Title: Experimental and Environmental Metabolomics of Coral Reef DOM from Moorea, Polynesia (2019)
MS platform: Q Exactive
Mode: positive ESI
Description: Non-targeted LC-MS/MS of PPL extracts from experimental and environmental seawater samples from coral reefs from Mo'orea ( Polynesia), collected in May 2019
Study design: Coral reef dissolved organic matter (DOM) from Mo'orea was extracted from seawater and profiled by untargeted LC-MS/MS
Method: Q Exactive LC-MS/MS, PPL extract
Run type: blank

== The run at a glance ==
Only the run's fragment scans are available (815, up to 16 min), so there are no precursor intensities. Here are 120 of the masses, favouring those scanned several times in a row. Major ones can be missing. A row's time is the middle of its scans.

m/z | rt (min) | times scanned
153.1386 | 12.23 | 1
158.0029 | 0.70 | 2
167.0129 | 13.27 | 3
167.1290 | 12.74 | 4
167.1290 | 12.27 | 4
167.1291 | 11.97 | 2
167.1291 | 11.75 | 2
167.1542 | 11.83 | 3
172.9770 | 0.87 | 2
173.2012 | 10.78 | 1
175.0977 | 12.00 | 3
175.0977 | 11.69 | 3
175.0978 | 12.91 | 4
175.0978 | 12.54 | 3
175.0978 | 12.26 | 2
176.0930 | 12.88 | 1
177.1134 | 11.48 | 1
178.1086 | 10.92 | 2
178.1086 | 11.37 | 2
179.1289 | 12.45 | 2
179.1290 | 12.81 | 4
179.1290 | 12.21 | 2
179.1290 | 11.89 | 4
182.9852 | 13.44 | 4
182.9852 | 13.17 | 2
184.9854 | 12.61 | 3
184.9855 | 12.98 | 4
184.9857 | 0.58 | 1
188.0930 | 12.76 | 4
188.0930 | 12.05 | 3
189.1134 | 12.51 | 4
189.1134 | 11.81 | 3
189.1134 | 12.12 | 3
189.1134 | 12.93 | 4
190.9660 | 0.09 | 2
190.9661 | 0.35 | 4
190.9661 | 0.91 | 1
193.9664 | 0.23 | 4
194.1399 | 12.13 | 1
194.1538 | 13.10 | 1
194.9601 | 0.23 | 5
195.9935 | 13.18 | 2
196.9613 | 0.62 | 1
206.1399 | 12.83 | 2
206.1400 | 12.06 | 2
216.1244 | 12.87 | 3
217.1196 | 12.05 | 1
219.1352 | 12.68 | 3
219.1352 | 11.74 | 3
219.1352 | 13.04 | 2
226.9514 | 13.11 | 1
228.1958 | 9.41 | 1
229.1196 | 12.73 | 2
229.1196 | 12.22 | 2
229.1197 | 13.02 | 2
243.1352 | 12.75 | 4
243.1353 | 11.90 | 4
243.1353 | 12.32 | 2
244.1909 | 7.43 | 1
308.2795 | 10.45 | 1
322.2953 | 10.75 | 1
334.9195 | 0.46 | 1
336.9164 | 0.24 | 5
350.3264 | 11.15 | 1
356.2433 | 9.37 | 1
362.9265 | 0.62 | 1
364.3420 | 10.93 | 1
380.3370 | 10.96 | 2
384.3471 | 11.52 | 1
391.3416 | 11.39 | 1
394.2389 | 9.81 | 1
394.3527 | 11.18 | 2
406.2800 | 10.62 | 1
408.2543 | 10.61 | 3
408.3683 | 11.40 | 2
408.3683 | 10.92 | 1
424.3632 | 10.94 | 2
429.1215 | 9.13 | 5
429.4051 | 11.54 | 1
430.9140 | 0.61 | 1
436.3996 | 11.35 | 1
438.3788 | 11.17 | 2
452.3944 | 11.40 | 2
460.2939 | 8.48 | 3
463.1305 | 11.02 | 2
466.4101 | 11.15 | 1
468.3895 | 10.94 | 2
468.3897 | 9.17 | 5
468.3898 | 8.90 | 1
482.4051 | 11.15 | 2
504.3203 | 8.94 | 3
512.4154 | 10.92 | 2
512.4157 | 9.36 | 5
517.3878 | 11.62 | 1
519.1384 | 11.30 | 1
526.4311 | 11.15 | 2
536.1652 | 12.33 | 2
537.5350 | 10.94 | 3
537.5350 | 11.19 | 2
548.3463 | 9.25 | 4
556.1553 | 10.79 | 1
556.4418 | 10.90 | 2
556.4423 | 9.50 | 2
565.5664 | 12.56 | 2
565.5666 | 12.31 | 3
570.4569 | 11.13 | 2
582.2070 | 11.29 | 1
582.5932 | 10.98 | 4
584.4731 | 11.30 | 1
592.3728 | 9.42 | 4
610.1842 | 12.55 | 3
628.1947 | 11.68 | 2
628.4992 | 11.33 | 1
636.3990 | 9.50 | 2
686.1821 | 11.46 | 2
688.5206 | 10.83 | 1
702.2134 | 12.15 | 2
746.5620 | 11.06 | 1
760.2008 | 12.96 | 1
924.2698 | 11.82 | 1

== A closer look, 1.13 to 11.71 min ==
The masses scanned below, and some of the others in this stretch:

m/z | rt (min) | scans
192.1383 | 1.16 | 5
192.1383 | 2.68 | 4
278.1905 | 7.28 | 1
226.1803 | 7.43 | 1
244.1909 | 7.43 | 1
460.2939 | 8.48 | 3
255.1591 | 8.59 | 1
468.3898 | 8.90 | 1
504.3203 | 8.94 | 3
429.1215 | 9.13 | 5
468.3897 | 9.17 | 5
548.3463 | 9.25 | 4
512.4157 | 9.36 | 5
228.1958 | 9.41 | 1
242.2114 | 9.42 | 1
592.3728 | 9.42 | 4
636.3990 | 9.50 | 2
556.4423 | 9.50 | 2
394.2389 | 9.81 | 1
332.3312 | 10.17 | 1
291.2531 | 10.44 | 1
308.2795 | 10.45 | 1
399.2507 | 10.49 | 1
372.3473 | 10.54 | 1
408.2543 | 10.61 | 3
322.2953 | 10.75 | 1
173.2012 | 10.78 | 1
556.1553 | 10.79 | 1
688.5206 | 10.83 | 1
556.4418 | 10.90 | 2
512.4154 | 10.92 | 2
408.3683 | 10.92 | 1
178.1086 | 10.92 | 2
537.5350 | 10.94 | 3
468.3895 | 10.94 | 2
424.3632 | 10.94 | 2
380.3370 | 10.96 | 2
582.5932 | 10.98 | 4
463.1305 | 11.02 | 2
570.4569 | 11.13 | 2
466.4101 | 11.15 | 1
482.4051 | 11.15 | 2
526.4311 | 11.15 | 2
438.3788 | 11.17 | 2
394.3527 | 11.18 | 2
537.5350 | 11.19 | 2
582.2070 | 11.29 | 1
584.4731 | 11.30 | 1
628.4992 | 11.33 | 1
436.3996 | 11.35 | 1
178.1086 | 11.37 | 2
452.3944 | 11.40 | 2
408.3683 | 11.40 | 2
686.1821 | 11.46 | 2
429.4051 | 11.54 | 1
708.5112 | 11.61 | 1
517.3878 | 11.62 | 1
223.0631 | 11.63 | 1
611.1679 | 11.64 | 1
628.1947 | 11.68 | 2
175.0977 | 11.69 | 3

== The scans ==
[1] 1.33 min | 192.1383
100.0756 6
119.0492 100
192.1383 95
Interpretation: Ion formula C12H18NO+; adduct and structure open. Likely class: Benzene and substituted derivatives.
Peak formulas, by exact mass: 192.1383 precursor; 119.0492 C8H7O+; 100.0756 C5H10NO+

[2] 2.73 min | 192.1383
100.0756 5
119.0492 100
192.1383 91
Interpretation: [M+H]+, C12H17NO, CCN(CC)C(=O)c1cccc(C)c1, DEET [level 2]. Class: Benzene and substituted derivatives.
Peak formulas, by exact mass: 192.1383 precursor; 119.0492 C8H7O+ from *C(=O)c1cccc(C)c1; 100.0756 C5H10NO+ from *C(=O)N(CC)CC

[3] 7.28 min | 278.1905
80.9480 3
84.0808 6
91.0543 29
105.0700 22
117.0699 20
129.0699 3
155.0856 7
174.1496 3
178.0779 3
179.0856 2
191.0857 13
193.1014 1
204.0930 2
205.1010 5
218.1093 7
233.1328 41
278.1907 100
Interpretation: Putatively Amitriptyline (C20H23N, [M+H]+): CN(C)CCC=C1c2ccccc2CCc2ccccc21. Compound class: Benzenoids > Dibenzocycloheptenes.
Peak formulas, by exact mass: 278.1907 precursor; 233.1328 C18H17+; 218.1093 C17H14+•; 205.1010 C16H13+ from *C=C1c2ccccc2CCc2ccccc21; 193.1014 C15H13+; 191.0857 C15H11+; 179.0856 C14H11+; 155.0856 C12H11+; 129.0699 C10H9+; 117.0699 C9H9+; 105.0700 C8H9+; 91.0543 C7H7+ benzyl/tropylium; 84.0808 C5H10N+

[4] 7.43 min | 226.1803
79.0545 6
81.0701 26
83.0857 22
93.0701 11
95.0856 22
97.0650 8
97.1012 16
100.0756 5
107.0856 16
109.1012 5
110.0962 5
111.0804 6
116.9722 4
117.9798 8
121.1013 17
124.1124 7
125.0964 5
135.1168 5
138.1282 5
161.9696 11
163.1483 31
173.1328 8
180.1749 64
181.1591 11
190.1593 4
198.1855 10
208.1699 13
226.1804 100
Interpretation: Level 3: related to the [M+H-H2O]+ ion of Brassylic acid, O=C(O)CCCCCCCCCCCC(=O)O, with +HN -O (-0.9840 Da). Ion formula C13H24NO2+. The link is tentative.
Peak formulas, by exact mass: 226.1804 precursor; 208.1699 C13H22NO+; 190.1593 C13H20N+; 181.1591 C12H21O+; 180.1749 C12H22N+; 173.1328 C13H17+; 163.1483 C12H19+; 138.1282 C9H16N+; 135.1168 C10H15+; 125.0964 C8H13O+; 124.1124 C8H14N+; 121.1013 C9H13+; 111.0804 C7H11O+; 110.0962 C7H12N+; 109.1012 C8H13+; 107.0856 C8H11+; 100.0756 C5H10NO+; 97.1012 C7H13+; 97.0650 C6H9O+; 95.0856 C7H11+; 93.0701 C7H9+; 83.0857 C6H11+; 81.0701 C6H9+; 79.0545 C6H7+

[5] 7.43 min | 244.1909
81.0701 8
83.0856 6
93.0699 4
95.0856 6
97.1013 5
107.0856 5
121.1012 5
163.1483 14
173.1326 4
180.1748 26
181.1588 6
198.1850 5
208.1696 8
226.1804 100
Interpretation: C13H26NO3+; most likely C13H25NO3 as [M+H]+. No structure assigned. Likely class: Fatty Acyls.
Ranked candidates for C13H25NO3 [M+H]+: 13-amino-13-oxotridecanoic acid, NC(=O)CCCCCCCCCCCC(=O)O (in silico): 0.21; not listed: 0.79
Peak formulas, by exact mass: 226.1804 C13H24NO2+; 208.1696 C13H22NO+; 198.1850 C12H24NO+; 181.1588 C12H21O+; 180.1748 C12H22N+; 173.1326 C13H17+; 163.1483 C12H19+; 121.1012 C9H13+; 107.0856 C8H11+; 97.1013 C7H13+; 95.0856 C7H11+; 83.0856 C6H11+; 81.0701 C6H9+

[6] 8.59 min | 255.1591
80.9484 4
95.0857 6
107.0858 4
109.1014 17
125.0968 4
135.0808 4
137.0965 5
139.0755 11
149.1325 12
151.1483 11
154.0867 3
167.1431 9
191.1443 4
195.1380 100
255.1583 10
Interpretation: Ion formula C14H23O4+; adduct and structure open.
Peak formulas, by exact mass: 255.1583 precursor; 195.1380 C12H19O2+; 167.1431 C11H19O+; 151.1483 C11H19+; 149.1325 C11H17+; 139.0755 C8H11O2+; 137.0965 C9H13O+; 109.1014 C8H13+; 95.0857 C7H11+

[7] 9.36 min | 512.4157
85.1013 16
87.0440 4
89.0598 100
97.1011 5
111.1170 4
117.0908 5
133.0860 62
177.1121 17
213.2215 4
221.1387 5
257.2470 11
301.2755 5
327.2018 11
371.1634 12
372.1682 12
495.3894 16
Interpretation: Ion formula C26H58NO8+; adduct and structure open. Likely class: Organooxygen compounds.
Peak formulas, by exact mass: 495.3894 C26H55O8+; 327.2018 C14H31O8+; 257.2470 C16H33O2+; 221.1387 C10H21O5+; 213.2215 C14H29O+; 177.1121 C8H17O4+; 133.0860 C6H13O3+; 117.0908 C6H13O2+; 97.1011 C7H13+; 89.0598 C4H9O2+; 85.1013 C6H13+

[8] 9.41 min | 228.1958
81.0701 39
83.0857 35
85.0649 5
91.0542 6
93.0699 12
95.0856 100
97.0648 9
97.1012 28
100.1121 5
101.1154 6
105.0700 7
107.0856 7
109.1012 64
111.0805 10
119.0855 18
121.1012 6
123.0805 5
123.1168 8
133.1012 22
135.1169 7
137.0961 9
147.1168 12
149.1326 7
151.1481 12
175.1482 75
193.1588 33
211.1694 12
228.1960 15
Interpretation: Ion formula C13H26NO2+; adduct and structure open. Likely class: Fatty Acyls.
Peak formulas, by exact mass: 228.1960 precursor; 211.1694 C13H23O2+; 193.1588 C13H21O+; 175.1482 C13H19+; 151.1481 C11H19+; 149.1326 C11H17+; 147.1168 C11H15+; 135.1169 C10H15+; 133.1012 C10H13+; 123.1168 C9H15+; 123.0805 C8H11O+; 121.1012 C9H13+; 119.0855 C9H11+; 111.0805 C7H11O+; 109.1012 C8H13+; 107.0856 C8H11+; 105.0700 C8H9+; 100.1121 C6H14N+; 97.1012 C7H13+; 97.0648 C6H9O+; 95.0856 C7H11+; 93.0699 C7H9+; 91.0542 C7H7+; 85.0649 C5H9O+; 83.0857 C6H11+; 81.0701 C6H9+

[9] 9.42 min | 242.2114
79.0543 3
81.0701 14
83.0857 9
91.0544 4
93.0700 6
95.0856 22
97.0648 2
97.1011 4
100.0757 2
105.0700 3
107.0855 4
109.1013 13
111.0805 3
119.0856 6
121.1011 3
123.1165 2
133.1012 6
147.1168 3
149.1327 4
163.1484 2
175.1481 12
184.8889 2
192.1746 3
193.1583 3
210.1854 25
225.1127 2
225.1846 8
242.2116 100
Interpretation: Ion formula C14H28NO2+; adduct and structure open.
Peak formulas, by exact mass: 242.2116 precursor; 225.1846 C14H25O2+; 210.1854 C13H24NO+; 193.1583 C13H21O+; 192.1746 C13H22N+; 175.1481 C13H19+; 163.1484 C12H19+; 149.1327 C11H17+; 147.1168 C11H15+; 133.1012 C10H13+; 123.1165 C9H15+; 121.1011 C9H13+; 119.0856 C9H11+; 111.0805 C7H11O+; 109.1013 C8H13+; 107.0855 C8H11+; 105.0700 C8H9+; 100.0757 C5H10NO+; 97.1011 C7H13+; 97.0648 C6H9O+; 95.0856 C7H11+; 93.0700 C7H9+; 91.0544 C7H7+; 83.0857 C6H11+; 81.0701 C6H9+; 79.0543 C6H7+

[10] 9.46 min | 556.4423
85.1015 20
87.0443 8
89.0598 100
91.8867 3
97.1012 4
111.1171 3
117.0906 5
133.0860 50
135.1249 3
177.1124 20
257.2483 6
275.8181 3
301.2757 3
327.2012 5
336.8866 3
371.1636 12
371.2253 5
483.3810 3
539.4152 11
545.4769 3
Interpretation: Ion formula C28H62NO9+; adduct and structure open. Likely class: Organooxygen compounds.
Peak formulas, by exact mass: 539.4152 C28H59O9+; 327.2012 C14H31O8+; 257.2483 C16H33O2+; 177.1124 C8H17O4+; 133.0860 C6H13O3+; 117.0906 C6H13O2+; 89.0598 C4H9O2+; 87.0443 C4H7O2+; 85.1015 C6H13+

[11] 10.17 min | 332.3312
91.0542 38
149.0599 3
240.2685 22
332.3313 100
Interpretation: Ion formula C23H42N+; adduct and structure open. Likely class: Benzene and substituted derivatives.
Peak formulas, by exact mass: 332.3313 precursor; 240.2685 C16H34N+; 91.0542 C7H7+

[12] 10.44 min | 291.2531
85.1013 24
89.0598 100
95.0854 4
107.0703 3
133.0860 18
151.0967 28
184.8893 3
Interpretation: Ion formula C16H35O4+; adduct and structure open. Likely class: Organooxygen compounds.
Peak formulas, by exact mass: 151.0967 C6H15O4+; 95.0854 C7H11+; 85.1013 C6H13+

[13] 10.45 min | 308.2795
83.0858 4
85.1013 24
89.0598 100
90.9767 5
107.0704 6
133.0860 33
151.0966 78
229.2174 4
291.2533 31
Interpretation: Tentatively 2-[2-(2-decoxyethoxy)ethoxy]ethanol, CCCCCCCCCCOCCOCCOCCO or a related isomer (C16H34O4, [M+NH4]+). Likely class: Organooxygen compounds.
Peak formulas, by exact mass: 291.2533 C16H35O4+; 151.0966 C6H15O4+; 107.0704 C4H11O3+; 85.1013 C6H13+; 83.0858 C6H11+

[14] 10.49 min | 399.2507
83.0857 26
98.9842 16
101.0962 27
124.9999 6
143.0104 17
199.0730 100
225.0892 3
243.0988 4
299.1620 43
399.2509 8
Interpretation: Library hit: Tri(butoxyethyl)phosphate; C18H39O7P; [M+H]+; CCCCOCCOP(=O)(OCCOCCCC)OCCOCCCC. Belongs to Organic acids and derivatives / Organic phosphoric acids and derivatives.
Peak formulas, by exact mass: 399.2509 precursor; 299.1620 C12H28O6P+ from *OP(=O)(OCCOCCCC)OCCOCCCC; 243.0988 C8H20O6P+; 225.0892 C8H18O5P+; 199.0730 C6H16O5P+; 143.0104 C2H8O5P+; 124.9999 C2H6O4P+; 101.0962 C6H13O+ from *CCOCCCC; 98.9842 H4O4P+; 83.0857 C6H11+

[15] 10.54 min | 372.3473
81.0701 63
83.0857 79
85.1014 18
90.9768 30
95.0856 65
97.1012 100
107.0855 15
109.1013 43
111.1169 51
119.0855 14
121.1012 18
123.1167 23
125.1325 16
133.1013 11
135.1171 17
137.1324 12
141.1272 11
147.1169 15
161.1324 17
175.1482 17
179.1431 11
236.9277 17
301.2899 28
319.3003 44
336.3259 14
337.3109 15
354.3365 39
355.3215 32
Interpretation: Ion formula C22H46NO3+; adduct and structure open.
Peak formulas, by exact mass: 355.3215 C22H43O3+; 354.3365 C22H44NO2+; 337.3109 C22H41O2+; 336.3259 C22H42NO+; 319.3003 C22H39O+; 301.2899 C22H37+; 179.1431 C12H19O+; 175.1482 C13H19+; 161.1324 C12H17+; 147.1169 C11H15+; 141.1272 C9H17O+; 137.1324 C10H17+; 135.1171 C10H15+; 133.1013 C10H13+; 125.1325 C9H17+; 123.1167 C9H15+; 121.1012 C9H13+; 119.0855 C9H11+; 111.1169 C8H15+; 109.1013 C8H13+; 107.0855 C8H11+; 97.1012 C7H13+; 95.0856 C7H11+; 85.1014 C6H13+; 83.0857 C6H11+; 81.0701 C6H9+

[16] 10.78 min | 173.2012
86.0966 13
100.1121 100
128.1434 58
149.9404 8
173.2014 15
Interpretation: C10H25N2+; most likely C10H24N2 as [M+H]+. No structure assigned. Likely class: Organonitrogen compounds.
Peak formulas, by exact mass: 173.2014 precursor; 128.1434 C8H18N+; 100.1121 C6H14N+; 86.0966 C5H12N+

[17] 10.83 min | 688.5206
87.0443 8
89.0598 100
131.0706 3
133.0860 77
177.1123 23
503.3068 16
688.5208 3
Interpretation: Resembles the [M+NH4]+ spectrum of Polidocanol (CCCCCCCCCCCCOCCOCCOCCOCCOCCOCCOCCOCCOCCO, m/z 600.4681); the precursor differs by +C4H8O2. That gives C34H70O12 ([M+NH4]+). The link is tentative.
Peak formulas, by exact mass: 688.5208 precursor; 503.3068 C22H47O12+; 177.1123 C8H17O4+; 133.0860 C6H13O3+; 131.0706 C6H11O3+; 89.0598 C4H9O2+; 87.0443 C4H7O2+

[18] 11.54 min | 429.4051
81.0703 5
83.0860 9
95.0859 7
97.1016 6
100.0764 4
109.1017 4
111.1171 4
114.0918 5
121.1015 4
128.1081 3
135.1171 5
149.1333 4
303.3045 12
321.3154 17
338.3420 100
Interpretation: Tentative composition C25H53N2O3+.
Peak formulas, by exact mass: 338.3420 C22H44NO+; 321.3154 C22H41O+; 303.3045 C22H39+; 149.1333 C11H17+; 135.1171 C10H15+; 114.0918 C6H12NO+; 111.1171 C8H15+; 97.1016 C7H13+; 95.0859 C7H11+; 83.0860 C6H11+; 81.0703 C6H9+

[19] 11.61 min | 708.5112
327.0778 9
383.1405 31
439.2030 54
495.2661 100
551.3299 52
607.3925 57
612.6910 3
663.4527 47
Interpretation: Likely siloxane background ion. This scan alone may not settle the call.

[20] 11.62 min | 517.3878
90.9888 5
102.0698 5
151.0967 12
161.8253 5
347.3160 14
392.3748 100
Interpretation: Tentative composition C32H53O5+. This ion alone may not settle the call. Some main peaks are unassigned, so the spectrum may be mixed.

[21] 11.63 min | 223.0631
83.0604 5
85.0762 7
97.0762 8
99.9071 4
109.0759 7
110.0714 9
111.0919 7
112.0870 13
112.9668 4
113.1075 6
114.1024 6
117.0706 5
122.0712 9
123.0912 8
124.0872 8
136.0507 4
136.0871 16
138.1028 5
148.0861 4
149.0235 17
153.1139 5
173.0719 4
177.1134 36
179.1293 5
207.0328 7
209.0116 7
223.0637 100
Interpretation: By mass alone: 136.0871 C7H10N3+, 123.0912 C7H11N2+, 122.0712 C6H8N3+, 117.0706 C9H9+, 111.0919 C6H11N2+, 110.0714 C5H8N3+, 109.0759 C6H9N2+, 97.0762 C5H9N2+, 85.0762 C4H9N2+, 83.0604 C4H7N2+.

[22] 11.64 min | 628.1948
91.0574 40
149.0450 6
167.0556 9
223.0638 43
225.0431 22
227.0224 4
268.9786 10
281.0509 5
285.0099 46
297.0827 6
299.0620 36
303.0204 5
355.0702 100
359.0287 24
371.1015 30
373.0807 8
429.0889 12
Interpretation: Likely siloxane background ion.

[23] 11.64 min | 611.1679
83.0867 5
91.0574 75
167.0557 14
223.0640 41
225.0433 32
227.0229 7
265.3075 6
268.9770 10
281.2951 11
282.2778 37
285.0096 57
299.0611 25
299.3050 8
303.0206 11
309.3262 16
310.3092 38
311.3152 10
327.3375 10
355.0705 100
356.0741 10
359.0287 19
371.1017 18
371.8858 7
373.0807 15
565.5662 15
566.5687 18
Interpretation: Likely siloxane background ion.

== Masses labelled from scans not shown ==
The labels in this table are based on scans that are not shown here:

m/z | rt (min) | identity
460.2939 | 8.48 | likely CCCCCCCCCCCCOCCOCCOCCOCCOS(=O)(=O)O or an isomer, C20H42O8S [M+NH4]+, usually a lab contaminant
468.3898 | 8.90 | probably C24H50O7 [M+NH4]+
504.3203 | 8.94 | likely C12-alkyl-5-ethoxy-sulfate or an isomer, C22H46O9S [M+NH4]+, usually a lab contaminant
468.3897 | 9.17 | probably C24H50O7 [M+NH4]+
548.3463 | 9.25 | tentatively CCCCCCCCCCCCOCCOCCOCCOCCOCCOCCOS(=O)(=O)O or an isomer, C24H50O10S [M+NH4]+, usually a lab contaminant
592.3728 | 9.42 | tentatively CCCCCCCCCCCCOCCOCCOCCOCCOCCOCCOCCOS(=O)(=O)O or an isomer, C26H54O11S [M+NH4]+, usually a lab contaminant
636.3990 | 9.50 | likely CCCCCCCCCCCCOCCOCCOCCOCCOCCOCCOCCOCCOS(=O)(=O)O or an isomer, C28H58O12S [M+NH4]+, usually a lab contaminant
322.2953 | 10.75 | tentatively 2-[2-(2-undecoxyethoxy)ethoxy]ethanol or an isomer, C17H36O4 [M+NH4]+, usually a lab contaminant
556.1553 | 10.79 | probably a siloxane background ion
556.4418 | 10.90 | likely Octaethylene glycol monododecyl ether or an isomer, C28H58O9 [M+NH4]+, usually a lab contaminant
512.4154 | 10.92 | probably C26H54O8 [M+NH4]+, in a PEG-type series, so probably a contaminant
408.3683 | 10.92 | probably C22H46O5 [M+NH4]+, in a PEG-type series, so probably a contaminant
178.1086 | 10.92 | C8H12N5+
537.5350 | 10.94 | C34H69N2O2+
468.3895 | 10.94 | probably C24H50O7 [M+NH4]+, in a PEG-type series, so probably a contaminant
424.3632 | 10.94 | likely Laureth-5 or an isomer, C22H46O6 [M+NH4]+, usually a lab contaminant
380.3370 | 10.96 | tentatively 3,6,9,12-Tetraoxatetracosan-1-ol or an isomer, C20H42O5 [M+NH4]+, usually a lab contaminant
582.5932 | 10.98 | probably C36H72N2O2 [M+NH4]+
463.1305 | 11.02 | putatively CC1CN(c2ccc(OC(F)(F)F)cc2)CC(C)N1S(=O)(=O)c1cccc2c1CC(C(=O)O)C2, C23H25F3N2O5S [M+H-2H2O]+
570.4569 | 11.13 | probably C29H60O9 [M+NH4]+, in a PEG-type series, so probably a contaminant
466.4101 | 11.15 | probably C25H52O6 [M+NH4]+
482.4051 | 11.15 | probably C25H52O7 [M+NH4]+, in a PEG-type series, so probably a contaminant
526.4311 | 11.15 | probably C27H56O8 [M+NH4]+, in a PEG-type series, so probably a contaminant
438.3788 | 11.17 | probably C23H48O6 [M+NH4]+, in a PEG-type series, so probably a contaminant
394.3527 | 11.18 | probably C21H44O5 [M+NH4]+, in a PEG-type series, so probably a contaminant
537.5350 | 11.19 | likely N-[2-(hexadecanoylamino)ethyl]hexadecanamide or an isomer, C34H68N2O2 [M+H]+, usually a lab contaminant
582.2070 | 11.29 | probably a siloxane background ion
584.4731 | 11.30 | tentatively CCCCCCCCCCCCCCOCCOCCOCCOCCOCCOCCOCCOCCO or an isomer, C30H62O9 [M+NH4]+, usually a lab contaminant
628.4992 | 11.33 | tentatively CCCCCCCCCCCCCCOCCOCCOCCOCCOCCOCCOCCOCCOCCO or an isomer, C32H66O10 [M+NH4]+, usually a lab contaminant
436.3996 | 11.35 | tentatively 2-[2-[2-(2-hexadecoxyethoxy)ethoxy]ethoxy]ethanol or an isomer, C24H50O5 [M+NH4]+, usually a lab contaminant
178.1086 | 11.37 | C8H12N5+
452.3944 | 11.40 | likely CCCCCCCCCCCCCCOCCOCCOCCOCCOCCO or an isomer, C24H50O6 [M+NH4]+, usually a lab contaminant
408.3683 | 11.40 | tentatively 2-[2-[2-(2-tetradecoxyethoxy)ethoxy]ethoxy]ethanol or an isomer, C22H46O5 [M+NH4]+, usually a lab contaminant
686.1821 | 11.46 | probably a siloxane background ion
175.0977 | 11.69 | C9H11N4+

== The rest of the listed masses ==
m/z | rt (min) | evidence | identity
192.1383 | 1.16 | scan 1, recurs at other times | C12H18NO+ (perhaps background, or a peak's tail)
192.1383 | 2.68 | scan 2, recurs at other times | putatively DEET, C12H17NO [M+H]+ (perhaps background, or a peak's tail)
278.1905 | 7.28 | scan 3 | putatively Amitriptyline, C20H23N [M+H]+
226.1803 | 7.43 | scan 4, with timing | probably [M+H-H2O]+ of the molecule that gives 244.1909 (C13H25NO3)
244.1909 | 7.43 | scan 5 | probably C13H25NO3 [M+H]+
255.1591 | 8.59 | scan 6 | C14H23O4+
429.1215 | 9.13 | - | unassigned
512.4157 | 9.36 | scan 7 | C26H58NO8+
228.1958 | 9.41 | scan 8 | C13H26NO2+
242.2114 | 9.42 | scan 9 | C14H28NO2+
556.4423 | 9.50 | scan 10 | C28H62NO9+
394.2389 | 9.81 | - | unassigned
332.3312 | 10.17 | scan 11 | C23H42N+
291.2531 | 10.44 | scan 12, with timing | probably [M+H]+ of the molecule that gives 308.2795 (tentatively 2-[2-(2-decoxyethoxy)ethoxy]ethanol or an isomer), usually a lab contaminant
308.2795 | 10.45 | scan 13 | tentatively 2-[2-(2-decoxyethoxy)ethoxy]ethanol or an isomer, C16H34O4 [M+NH4]+, usually a lab contaminant
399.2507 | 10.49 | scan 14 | putatively Tri(butoxyethyl)phosphate, C18H39O7P [M+H]+, usually a lab contaminant
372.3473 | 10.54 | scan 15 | C22H46NO3+
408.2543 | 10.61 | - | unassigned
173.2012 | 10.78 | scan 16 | probably C10H24N2 [M+H]+
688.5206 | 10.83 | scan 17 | probably C34H70O12 [M+NH4]+, in a PEG-type series, so probably a contaminant
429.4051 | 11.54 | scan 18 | tentatively C25H53N2O3+
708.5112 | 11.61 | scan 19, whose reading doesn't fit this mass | unassigned
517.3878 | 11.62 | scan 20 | tentatively C32H53O5+ (the spectrum may be mixed)
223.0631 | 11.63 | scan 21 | unassigned
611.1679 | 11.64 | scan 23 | probably a siloxane background ion
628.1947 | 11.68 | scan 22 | probably a siloxane background ion

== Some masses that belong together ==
- At 7.43 min, 2 masses probably come from one molecule, C13H25NO3: 244.1909 [M+H]+ and 226.1803 [M+H-H2O]+.
- At 10.45 min, 2 masses probably come from one molecule, tentatively 2-[2-(2-decoxyethoxy)ethoxy]ethanol or an isomer (C16H34O4), usually a lab contaminant: 308.2795 [M+NH4]+ and 291.2531 [M+H]+.